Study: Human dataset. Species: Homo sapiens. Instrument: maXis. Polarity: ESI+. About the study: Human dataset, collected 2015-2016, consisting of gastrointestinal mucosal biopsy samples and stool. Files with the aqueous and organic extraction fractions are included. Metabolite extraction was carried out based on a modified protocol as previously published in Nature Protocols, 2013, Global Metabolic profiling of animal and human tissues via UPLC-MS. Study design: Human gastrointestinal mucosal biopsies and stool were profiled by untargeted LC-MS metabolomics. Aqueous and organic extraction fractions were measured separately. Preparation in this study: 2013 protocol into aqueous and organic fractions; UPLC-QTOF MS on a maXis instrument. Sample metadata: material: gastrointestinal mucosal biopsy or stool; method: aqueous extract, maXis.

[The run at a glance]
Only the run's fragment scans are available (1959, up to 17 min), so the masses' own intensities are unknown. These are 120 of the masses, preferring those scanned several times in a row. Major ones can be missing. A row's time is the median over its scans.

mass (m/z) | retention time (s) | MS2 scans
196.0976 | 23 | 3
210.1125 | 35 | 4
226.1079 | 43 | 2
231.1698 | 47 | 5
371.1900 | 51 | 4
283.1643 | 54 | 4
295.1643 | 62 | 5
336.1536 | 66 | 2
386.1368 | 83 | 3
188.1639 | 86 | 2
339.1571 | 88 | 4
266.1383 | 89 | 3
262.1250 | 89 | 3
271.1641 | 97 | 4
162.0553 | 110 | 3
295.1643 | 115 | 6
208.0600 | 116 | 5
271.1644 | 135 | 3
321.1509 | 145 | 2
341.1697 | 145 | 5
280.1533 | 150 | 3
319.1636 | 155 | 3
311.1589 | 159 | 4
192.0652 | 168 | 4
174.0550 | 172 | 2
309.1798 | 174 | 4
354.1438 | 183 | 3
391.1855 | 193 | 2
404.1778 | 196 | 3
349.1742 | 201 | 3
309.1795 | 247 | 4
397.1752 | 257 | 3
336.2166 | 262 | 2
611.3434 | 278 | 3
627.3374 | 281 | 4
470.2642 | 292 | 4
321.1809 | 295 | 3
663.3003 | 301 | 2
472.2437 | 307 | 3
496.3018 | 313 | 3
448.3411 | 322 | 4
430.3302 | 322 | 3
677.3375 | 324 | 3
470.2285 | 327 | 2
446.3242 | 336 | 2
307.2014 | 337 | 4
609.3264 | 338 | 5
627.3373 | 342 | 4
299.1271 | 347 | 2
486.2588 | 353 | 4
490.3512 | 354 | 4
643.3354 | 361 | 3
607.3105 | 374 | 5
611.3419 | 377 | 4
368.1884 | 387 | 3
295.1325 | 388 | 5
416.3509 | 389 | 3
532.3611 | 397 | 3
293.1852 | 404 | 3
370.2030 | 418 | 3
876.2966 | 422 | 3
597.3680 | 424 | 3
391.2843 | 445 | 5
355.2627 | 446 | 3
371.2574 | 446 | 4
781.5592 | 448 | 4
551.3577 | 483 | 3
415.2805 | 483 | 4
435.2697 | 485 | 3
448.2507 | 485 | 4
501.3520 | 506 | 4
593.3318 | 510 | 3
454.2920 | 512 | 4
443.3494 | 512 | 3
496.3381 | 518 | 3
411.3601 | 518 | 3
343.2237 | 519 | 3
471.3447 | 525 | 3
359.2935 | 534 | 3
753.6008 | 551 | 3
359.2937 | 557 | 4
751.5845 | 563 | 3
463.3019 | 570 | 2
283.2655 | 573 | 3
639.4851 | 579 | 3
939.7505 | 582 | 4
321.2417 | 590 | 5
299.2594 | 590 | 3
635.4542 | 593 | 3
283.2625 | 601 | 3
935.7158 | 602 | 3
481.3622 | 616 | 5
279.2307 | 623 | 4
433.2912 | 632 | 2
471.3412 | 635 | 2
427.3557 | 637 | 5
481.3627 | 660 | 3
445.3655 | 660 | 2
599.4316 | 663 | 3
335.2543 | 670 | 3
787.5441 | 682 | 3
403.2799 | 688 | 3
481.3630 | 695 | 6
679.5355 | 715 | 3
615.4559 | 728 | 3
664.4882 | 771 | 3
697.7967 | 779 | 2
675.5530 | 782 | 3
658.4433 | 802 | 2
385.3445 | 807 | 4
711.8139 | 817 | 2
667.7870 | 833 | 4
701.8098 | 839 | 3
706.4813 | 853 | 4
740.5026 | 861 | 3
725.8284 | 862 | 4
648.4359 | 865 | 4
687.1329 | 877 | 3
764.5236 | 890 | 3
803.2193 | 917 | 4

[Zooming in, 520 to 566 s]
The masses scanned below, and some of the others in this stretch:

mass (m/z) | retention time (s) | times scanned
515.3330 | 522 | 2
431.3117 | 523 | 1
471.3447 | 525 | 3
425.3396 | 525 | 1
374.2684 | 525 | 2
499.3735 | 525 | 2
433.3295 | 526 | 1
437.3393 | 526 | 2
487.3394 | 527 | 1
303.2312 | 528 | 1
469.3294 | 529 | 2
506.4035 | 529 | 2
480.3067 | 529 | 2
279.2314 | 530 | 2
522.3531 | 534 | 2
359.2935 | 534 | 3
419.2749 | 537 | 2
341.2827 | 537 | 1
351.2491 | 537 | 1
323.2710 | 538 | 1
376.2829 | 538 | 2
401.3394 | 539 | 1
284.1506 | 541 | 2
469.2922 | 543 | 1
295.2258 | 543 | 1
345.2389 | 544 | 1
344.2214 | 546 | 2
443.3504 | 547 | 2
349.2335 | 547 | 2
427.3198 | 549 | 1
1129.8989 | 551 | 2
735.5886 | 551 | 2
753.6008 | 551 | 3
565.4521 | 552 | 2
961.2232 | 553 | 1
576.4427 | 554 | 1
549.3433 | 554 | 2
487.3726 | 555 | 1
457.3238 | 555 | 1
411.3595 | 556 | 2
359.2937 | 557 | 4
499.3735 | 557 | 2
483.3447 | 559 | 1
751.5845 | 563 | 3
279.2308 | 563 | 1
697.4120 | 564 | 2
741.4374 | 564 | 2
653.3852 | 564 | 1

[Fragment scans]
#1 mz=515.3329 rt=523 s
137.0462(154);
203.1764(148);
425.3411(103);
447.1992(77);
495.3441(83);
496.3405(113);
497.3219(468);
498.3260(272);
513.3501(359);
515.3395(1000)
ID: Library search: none. No formula scored well. Mass differences fit H2O to 497.3219.

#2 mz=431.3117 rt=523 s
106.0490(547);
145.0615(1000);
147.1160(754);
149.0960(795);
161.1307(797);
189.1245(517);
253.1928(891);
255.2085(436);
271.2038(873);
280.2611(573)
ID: Ion formula probably C27H43O4+. A better scan would help confirm this.

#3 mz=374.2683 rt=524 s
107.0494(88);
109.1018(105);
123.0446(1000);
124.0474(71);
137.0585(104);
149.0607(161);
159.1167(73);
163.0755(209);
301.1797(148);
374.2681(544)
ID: The ion is C23H36NO3+. Estimated probability 1.00.
Assigned peaks: 107.0494 C7H7O+; 109.1018 C8H13+; 123.0446 C7H7O2+; 159.1167 C12H15+; 163.0755 C10H11O2+; 301.1797 C19H25O3+ loss of C4H11N; 374.2681 C23H36NO3+ (precursor)

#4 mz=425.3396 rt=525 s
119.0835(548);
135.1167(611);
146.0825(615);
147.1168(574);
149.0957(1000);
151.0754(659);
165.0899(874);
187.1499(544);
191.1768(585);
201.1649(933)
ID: Ion formula probably C29H45O2+.

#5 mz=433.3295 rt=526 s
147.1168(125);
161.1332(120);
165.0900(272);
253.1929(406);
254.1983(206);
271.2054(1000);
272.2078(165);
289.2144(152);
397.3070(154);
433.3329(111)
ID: C27H45O4+; most likely C27H44O4 as [M+H]+. No structure assigned. Estimated probability 0.91.
Assigned peaks: 147.1168 C11H15+; 161.1332 C12H17+; 165.0900 C10H13O2+; 271.2054 C19H27O+ loss of C8H18O3; 289.2144 C19H29O2+ loss of C8H16O2; 433.3329 C27H45O4+ (precursor)
Chance of each structure for C27H44O4 [M+H]+: Gitogenin, CC1CCC2(OC1)OC1CC3C4CCC5CC(O)C(O)CC5(C)C4CCC3(C)C1C2C (0.10); 5beta-spirostan-1beta,3alpha-diol, CC1CCC2(OC1)OC1CC3C4CCC5CC(O)CC(O)C5(C)C4CCC3(C)C1C2C (0.09); Rockogenin, CC1CCC2(OC1)OC1CC3C4CCC5CC(O)CCC5(C)C4CC(O)C3(C)C1C2C (0.08); Chlorogenin, CC1CCC2(OC1)OC1CC3C4CC(O)C5CC(O)CCC5(C)C4CCC3(C)C1C2C (0.04); something else (0.69)

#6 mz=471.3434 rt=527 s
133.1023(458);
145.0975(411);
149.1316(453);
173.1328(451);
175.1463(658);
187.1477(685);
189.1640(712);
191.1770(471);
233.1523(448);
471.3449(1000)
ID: The ion is C30H47O4+. Estimated probability 0.98.
Assigned peaks: 149.1316 C11H17+; 173.1328 C13H17+; 187.1477 C14H19+; 189.1640 C14H21+; 233.1523 C15H21O2+; 471.3449 C30H47O4+ (precursor)
Chance of each structure: euscaphic acid, CC1CCC2(C(=O)O)CCC3(C)C(=CCC4C5(C)CC(O)C(O)C(C)(C)C5CCC43C)C2C1(C)O as [M+H-H2O]+ (0.10); enoxolone, CC1(C(=O)O)CCC2(C)CCC3(C)C(=CC(=O)C4C5(C)CCC(O)C(C)(C)C5CCC43C)C2C1 as [M+H]+ (0.05); something else (0.85)

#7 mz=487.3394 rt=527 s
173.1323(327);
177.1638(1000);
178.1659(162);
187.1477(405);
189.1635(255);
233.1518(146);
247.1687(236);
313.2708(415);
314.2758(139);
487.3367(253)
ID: C30H47O5+; most likely C30H46O5 as [M+H]+. No structure assigned. Estimated probability 0.97.
Assigned peaks: 173.1323 C13H17+; 177.1638 C13H21+; 187.1477 C14H19+; 189.1635 C14H21+; 247.1687 C16H23O2+; 487.3367 C30H47O5+ (precursor)

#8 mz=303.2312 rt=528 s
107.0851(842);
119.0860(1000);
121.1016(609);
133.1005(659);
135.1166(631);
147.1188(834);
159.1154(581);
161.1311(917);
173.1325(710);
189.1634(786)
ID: The ion is C20H31O2+. Estimated probability 1.00.
Assigned peaks: 107.0851 C8H11+ loss of C12H20O2; 119.0860 C9H11+ loss of C11H20O2; 121.1016 C9H13+ loss of C11H18O2; 133.1005 C10H13+ loss of C10H18O2; 135.1166 C10H15+ loss of C10H16O2; 173.1325 C13H17+ loss of C7H14O2; 189.1634 C14H21+ loss of C6H10O2

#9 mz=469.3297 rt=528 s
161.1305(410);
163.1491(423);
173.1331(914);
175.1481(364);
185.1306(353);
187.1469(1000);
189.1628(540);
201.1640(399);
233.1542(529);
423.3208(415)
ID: The ion is C30H45O4+. Estimated probability 1.00.
Assigned peaks: 173.1331 C13H17+; 175.1481 C13H19+; 187.1469 C14H19+; 189.1628 C14H21+; 201.1640 C15H21+; 233.1542 C15H21O2+

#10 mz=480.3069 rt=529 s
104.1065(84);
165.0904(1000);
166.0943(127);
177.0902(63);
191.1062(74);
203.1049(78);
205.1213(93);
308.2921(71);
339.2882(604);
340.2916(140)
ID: Level 3: LPE 18:1 | C23H46NO7P | [M+H]+. The chain is known only by its carbons and double bonds.
Assigned peaks: 165.0904 C10H13O2+; 177.0902 C11H13O2+; 191.1062 C12H15O2+; 205.1213 C13H17O2+; 339.2882 C21H39O3+ loss of C2H8NO4P

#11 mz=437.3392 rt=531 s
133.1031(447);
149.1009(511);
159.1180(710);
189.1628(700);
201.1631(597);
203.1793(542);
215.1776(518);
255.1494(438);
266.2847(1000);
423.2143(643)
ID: The ion is C30H45O2+. Some main peaks are unassigned, so the spectrum may be mixed.

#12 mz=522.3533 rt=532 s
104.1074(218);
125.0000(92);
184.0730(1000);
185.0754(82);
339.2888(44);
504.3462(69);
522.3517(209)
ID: Lipid: LPC 18:1 (C26H52NO7P, [M+H]+).
Assigned peaks: 104.1074 C5H14NO+; 125.0000 C2H6O4P+; 184.0730 C5H15NO4P+; 339.2888 C21H39O3+ loss of C5H14NO4P; 504.3462 C26H51NO6P+ loss of H2O; 522.3517 C26H53NO7P+ (precursor)

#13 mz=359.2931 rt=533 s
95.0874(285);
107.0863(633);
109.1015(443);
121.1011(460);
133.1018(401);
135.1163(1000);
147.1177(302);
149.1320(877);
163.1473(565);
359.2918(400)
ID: Tentatively Lithocholic acid, CC(CCC(=O)O)C1CCC2C3CCC4CC(O)CCC4(C)C3CCC12C or a related isomer (C24H40O3, [M+H-H2O]+). Estimated probability 0.53. Likely class: Steroids and steroid derivatives.
Assigned peaks: 107.0863 C8H11+; 109.1015 C8H13+; 121.1011 C9H13+; 133.1018 C10H13+; 135.1163 C10H15+; 149.1320 C11H17+; 163.1473 C12H19+ loss of C12H20O2; 359.2918 C24H39O2+ (precursor)
Chance of each structure for C24H40O3 [M+H-H2O]+: Lithocholic acid, CC(CCC(=O)O)C1CCC2C3CCC4CC(O)CCC4(C)C3CCC12C (0.47); CC(CCC(=O)O)C1CCC2C3CCC4CCCC(O)C4(C)C3CCC12C (0.04); CC(CCC1CCC2C3CCC4CC(O)CCC4(C)C3CCC12C)C(=O)O (0.03); something else (0.46)

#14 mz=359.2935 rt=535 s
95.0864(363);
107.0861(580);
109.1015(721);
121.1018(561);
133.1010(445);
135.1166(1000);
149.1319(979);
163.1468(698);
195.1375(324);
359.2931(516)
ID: The ion is C24H39O2+. Estimated probability 1.00.
Assigned peaks: 107.0861 C8H11+; 109.1015 C8H13+; 121.1018 C9H13+; 133.1010 C10H13+; 135.1166 C10H15+; 149.1319 C11H17+; 195.1375 C12H19O2+ loss of C12H20; 359.2931 C24H39O2+ (precursor)

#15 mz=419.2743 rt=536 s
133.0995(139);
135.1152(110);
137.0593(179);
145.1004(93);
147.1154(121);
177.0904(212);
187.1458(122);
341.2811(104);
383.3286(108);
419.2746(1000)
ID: C23H40NaO5+; most likely C23H40O5 as [M+Na]+. No structure assigned. A better scan would help confirm this. Estimated probability 0.72.
Assigned peaks: 137.0593 C8H9O2+; 145.1004 C11H13+; 177.0904 C11H13O2+; 341.2811 C22H38NaO+ loss of CH2O4; 419.2746 C23H40NaO5+ (precursor)

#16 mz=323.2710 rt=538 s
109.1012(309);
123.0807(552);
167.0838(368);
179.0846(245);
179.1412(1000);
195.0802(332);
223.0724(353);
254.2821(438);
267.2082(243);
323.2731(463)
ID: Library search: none. No formula scored well. Mass differences fit C4H8 to 267.2082. Low-mass fragments fit 123.0807 C8H11O+, 109.1012 C8H13+.

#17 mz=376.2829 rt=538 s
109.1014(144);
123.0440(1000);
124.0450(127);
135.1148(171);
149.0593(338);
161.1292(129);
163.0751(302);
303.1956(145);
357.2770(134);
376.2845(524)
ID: The ion is C23H38NO3+. Estimated probability 0.95.
Assigned peaks: 109.1014 C8H13+; 123.0440 C7H7O2+; 149.0593 C9H9O2+; 163.0751 C10H11O2+; 303.1956 C19H27O3+ loss of C4H11N; 376.2845 C23H38NO3+ (precursor)

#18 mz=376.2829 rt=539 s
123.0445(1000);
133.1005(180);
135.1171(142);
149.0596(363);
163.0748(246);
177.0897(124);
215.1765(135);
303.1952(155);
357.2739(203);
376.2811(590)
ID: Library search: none. Candidate ion formulas, none certain: C23H38NO3+, score 0.59. Assuming C23H38NO3+: assigned product ions: 303.1952 C19H27O3+, 163.0748 C10H11O2+, 149.0596 C9H9O2+, 135.1171 C10H15+, 133.1005 C10H13+, 123.0445 C7H7O2+.

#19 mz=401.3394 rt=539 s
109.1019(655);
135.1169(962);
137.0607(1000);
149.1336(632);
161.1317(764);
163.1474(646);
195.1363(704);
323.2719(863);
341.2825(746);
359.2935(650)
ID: The ion is C27H45O2+. Estimated probability 0.95.
Assigned peaks: 109.1019 C8H13+; 135.1169 C10H15+; 161.1317 C12H17+; 163.1474 C12H19+; 323.2719 C24H35+; 341.2825 C24H37O+ loss of C3H8O; 359.2935 C24H39O2+ loss of C3H6

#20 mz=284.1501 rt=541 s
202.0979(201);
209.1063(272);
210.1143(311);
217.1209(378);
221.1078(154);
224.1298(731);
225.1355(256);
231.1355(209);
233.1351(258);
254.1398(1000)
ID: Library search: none. No formula scored well. Mass differences fit CH2O to 254.1398, C2H4O2 to 224.1298.

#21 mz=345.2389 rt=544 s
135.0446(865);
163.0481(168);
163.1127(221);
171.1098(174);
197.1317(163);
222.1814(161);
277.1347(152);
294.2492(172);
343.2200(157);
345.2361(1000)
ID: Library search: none. No formula scored well.

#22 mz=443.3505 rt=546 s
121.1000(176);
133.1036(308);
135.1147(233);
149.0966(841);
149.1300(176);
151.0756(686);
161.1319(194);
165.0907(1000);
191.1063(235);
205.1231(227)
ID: The ion is C29H47O3+. Estimated probability 0.93.
Assigned peaks: 149.0966 C10H13O+; 151.0756 C9H11O2+; 161.1319 C12H17+; 165.0907 C10H13O2+; 191.1063 C12H15O2+; 205.1231 C13H17O2+
Chance of each structure for C29H46O3 [M+H]+: CC(C)=CCCC(C)=CCCC(C)=CCCC(C)(O)CCc1c(C)c(O)c(C)c(C)c1O (0.10); something else (0.90)

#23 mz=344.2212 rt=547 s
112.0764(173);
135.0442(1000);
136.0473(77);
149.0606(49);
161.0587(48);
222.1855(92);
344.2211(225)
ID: [M+H]+ of C21H29NO3. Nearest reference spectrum Piperolein B, O=C(CCCCCCC=Cc1ccc2c(c1)OCO2)N1CCCCC1; the fit is partial, so an isomer is as likely.
Assigned peaks: 112.0764 C6H10NO+; 135.0442 C8H7O2+; 161.0587 C10H9O2+ loss of C11H21NO; 222.1855 C14H24NO+ loss of C7H6O2; 344.2211 C21H30NO3+ (precursor)

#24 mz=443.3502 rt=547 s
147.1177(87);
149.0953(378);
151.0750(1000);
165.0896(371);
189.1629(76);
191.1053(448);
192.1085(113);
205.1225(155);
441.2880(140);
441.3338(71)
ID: C29H47O3+; most likely C29H46O3 as [M+H]+. No structure assigned. Estimated probability 0.80.
Assigned peaks: 149.0953 C10H13O+; 151.0750 C9H11O2+; 189.1629 C14H21+; 205.1225 C13H17O2+

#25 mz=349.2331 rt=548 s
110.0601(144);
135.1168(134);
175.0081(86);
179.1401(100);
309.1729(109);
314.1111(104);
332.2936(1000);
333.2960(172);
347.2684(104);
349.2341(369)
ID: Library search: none. No formula scored well. Low-mass fragments fit 135.1168 C10H15+, 110.0601 C6H8NO+.

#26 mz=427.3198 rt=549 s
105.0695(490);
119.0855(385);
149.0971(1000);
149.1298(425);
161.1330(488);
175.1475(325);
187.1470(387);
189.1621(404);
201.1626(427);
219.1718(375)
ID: The ion is C28H43O3+.

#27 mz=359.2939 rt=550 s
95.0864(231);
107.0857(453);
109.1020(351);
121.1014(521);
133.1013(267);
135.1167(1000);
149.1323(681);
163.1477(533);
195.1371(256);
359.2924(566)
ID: The ion is C24H39O2+. May be an in-source fragment. Estimated probability 1.00.
Assigned peaks: 95.0864 C7H11+; 107.0857 C8H11+; 109.1020 C8H13+; 121.1014 C9H13+; 133.1013 C10H13+; 135.1167 C10H15+; 149.1323 C11H17+; 163.1477 C12H19+ loss of C12H20O2; 195.1371 C12H19O2+ loss of C12H20; 359.2924 C24H39O2+ (precursor)

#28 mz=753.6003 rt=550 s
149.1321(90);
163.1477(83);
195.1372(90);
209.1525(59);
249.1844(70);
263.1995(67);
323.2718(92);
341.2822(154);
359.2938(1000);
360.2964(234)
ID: The ion is C48H81O6+. Estimated probability 1.00.
Assigned peaks: 149.1321 C11H17+; 163.1477 C12H19+; 195.1372 C12H19O2+; 209.1525 C13H21O2+; 249.1844 C16H25O2+; 263.1995 C17H27O2+; 323.2718 C24H35+; 341.2822 C24H37O+; 359.2938 C24H39O2+

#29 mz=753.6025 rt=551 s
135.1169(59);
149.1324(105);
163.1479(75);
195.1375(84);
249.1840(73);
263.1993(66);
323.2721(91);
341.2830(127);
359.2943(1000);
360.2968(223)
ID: The ion is C48H81O6+. Estimated probability 1.00.
Assigned peaks: 135.1169 C10H15+; 149.1324 C11H17+; 163.1479 C12H19+; 195.1375 C12H19O2+; 249.1840 C16H25O2+; 263.1993 C17H27O2+; 323.2721 C24H35+; 341.2830 C24H37O+; 359.2943 C24H39O2+

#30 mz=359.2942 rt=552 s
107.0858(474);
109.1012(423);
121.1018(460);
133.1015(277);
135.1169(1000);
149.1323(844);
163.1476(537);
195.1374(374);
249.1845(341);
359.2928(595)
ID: The ion is C24H39O2+. May be an in-source fragment. Estimated probability 1.00.
Assigned peaks: 107.0858 C8H11+; 109.1012 C8H13+; 121.1018 C9H13+; 133.1015 C10H13+; 135.1169 C10H15+; 149.1323 C11H17+; 163.1476 C12H19+ loss of C12H20O2; 195.1374 C12H19O2+ loss of C12H20; 249.1845 C16H25O2+ loss of C8H14; 359.2928 C24H39O2+ (precursor)

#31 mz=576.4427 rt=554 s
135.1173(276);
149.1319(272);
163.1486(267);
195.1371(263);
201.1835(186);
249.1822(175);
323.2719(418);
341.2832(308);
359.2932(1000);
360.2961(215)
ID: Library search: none. No formula scored well. Low-mass fragments fit 163.1486 C12H19+, 149.1319 C11H17+, 135.1173 C10H15+.

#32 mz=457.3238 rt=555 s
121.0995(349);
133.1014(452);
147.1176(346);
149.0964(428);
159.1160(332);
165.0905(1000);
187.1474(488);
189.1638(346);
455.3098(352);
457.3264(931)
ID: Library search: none. No formula scored well. Low-mass fragments fit 159.1160 C12H15+, 149.0964 C10H13O+, 133.1014 C10H13+.

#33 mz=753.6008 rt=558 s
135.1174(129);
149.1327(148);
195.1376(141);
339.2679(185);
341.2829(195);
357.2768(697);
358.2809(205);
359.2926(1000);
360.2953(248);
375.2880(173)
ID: The ion is C48H81O6+. Estimated probability 1.00.
Assigned peaks: 135.1174 C10H15+; 149.1327 C11H17+; 195.1376 C12H19O2+; 339.2679 C24H35O+; 341.2829 C24H37O+; 357.2768 C24H37O2+; 359.2926 C24H39O2+; 375.2880 C24H39O3+

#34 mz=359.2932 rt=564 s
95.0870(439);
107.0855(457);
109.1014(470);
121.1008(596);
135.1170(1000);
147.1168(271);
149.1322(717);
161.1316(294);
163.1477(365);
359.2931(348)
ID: The ion is C24H39O2+. Estimated probability 1.00.
Assigned peaks: 107.0855 C8H11+; 109.1014 C8H13+; 121.1008 C9H13+; 135.1170 C10H15+; 147.1168 C11H15+; 149.1322 C11H17+; 161.1316 C12H17+ loss of C12H22O2; 163.1477 C12H19+ loss of C12H20O2; 359.2931 C24H39O2+ (precursor)

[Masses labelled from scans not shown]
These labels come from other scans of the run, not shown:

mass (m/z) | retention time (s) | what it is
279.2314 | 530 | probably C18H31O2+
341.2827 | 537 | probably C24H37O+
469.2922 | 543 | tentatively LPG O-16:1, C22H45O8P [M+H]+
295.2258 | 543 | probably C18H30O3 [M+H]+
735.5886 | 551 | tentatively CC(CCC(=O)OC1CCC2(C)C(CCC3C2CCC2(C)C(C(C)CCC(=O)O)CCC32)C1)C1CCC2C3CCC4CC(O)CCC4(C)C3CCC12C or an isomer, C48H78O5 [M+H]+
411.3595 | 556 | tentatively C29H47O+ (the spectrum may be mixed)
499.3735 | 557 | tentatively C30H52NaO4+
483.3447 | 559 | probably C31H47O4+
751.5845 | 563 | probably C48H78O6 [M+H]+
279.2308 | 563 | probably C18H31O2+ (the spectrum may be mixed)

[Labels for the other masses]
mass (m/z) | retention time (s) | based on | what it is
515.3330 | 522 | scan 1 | not assigned
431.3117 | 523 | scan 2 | tentatively C27H43O4+
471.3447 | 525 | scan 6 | C30H47O4+
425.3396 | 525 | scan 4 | tentatively C29H45O2+
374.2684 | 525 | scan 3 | C23H36NO3+
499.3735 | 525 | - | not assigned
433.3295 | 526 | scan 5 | probably C27H44O4 [M+H]+
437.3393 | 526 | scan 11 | probably C30H45O2+ (the spectrum may be mixed)
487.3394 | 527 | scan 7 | probably C30H46O5 [M+H]+
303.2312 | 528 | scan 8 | C20H31O2+
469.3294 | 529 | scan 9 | C30H45O4+
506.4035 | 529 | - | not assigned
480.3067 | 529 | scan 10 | LPE 18:1, C23H46NO7P [M+H]+
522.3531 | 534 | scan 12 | LPC 18:1, C26H52NO7P [M+H]+
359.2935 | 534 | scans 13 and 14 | tentatively Lithocholic acid or an isomer, C24H40O3 [M+H-H2O]+
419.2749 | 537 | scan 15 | probably C23H40O5 [M+Na]+
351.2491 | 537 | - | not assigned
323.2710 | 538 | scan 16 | not assigned
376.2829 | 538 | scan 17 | C23H38NO3+
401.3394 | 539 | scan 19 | C27H45O2+
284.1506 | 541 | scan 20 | not assigned
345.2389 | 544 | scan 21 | not assigned
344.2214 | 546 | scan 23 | tentatively Piperolein B or an isomer, C21H29NO3 [M+H]+
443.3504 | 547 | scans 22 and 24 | probably C29H46O3 [M+H]+
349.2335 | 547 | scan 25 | not assigned
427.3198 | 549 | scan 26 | probably C28H43O3+
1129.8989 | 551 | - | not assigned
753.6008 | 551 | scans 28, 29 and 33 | C48H81O6+
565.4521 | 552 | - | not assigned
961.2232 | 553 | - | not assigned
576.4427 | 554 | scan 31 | not assigned
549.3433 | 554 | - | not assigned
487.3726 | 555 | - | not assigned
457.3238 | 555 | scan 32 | not assigned
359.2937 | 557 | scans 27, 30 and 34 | C24H39O2+
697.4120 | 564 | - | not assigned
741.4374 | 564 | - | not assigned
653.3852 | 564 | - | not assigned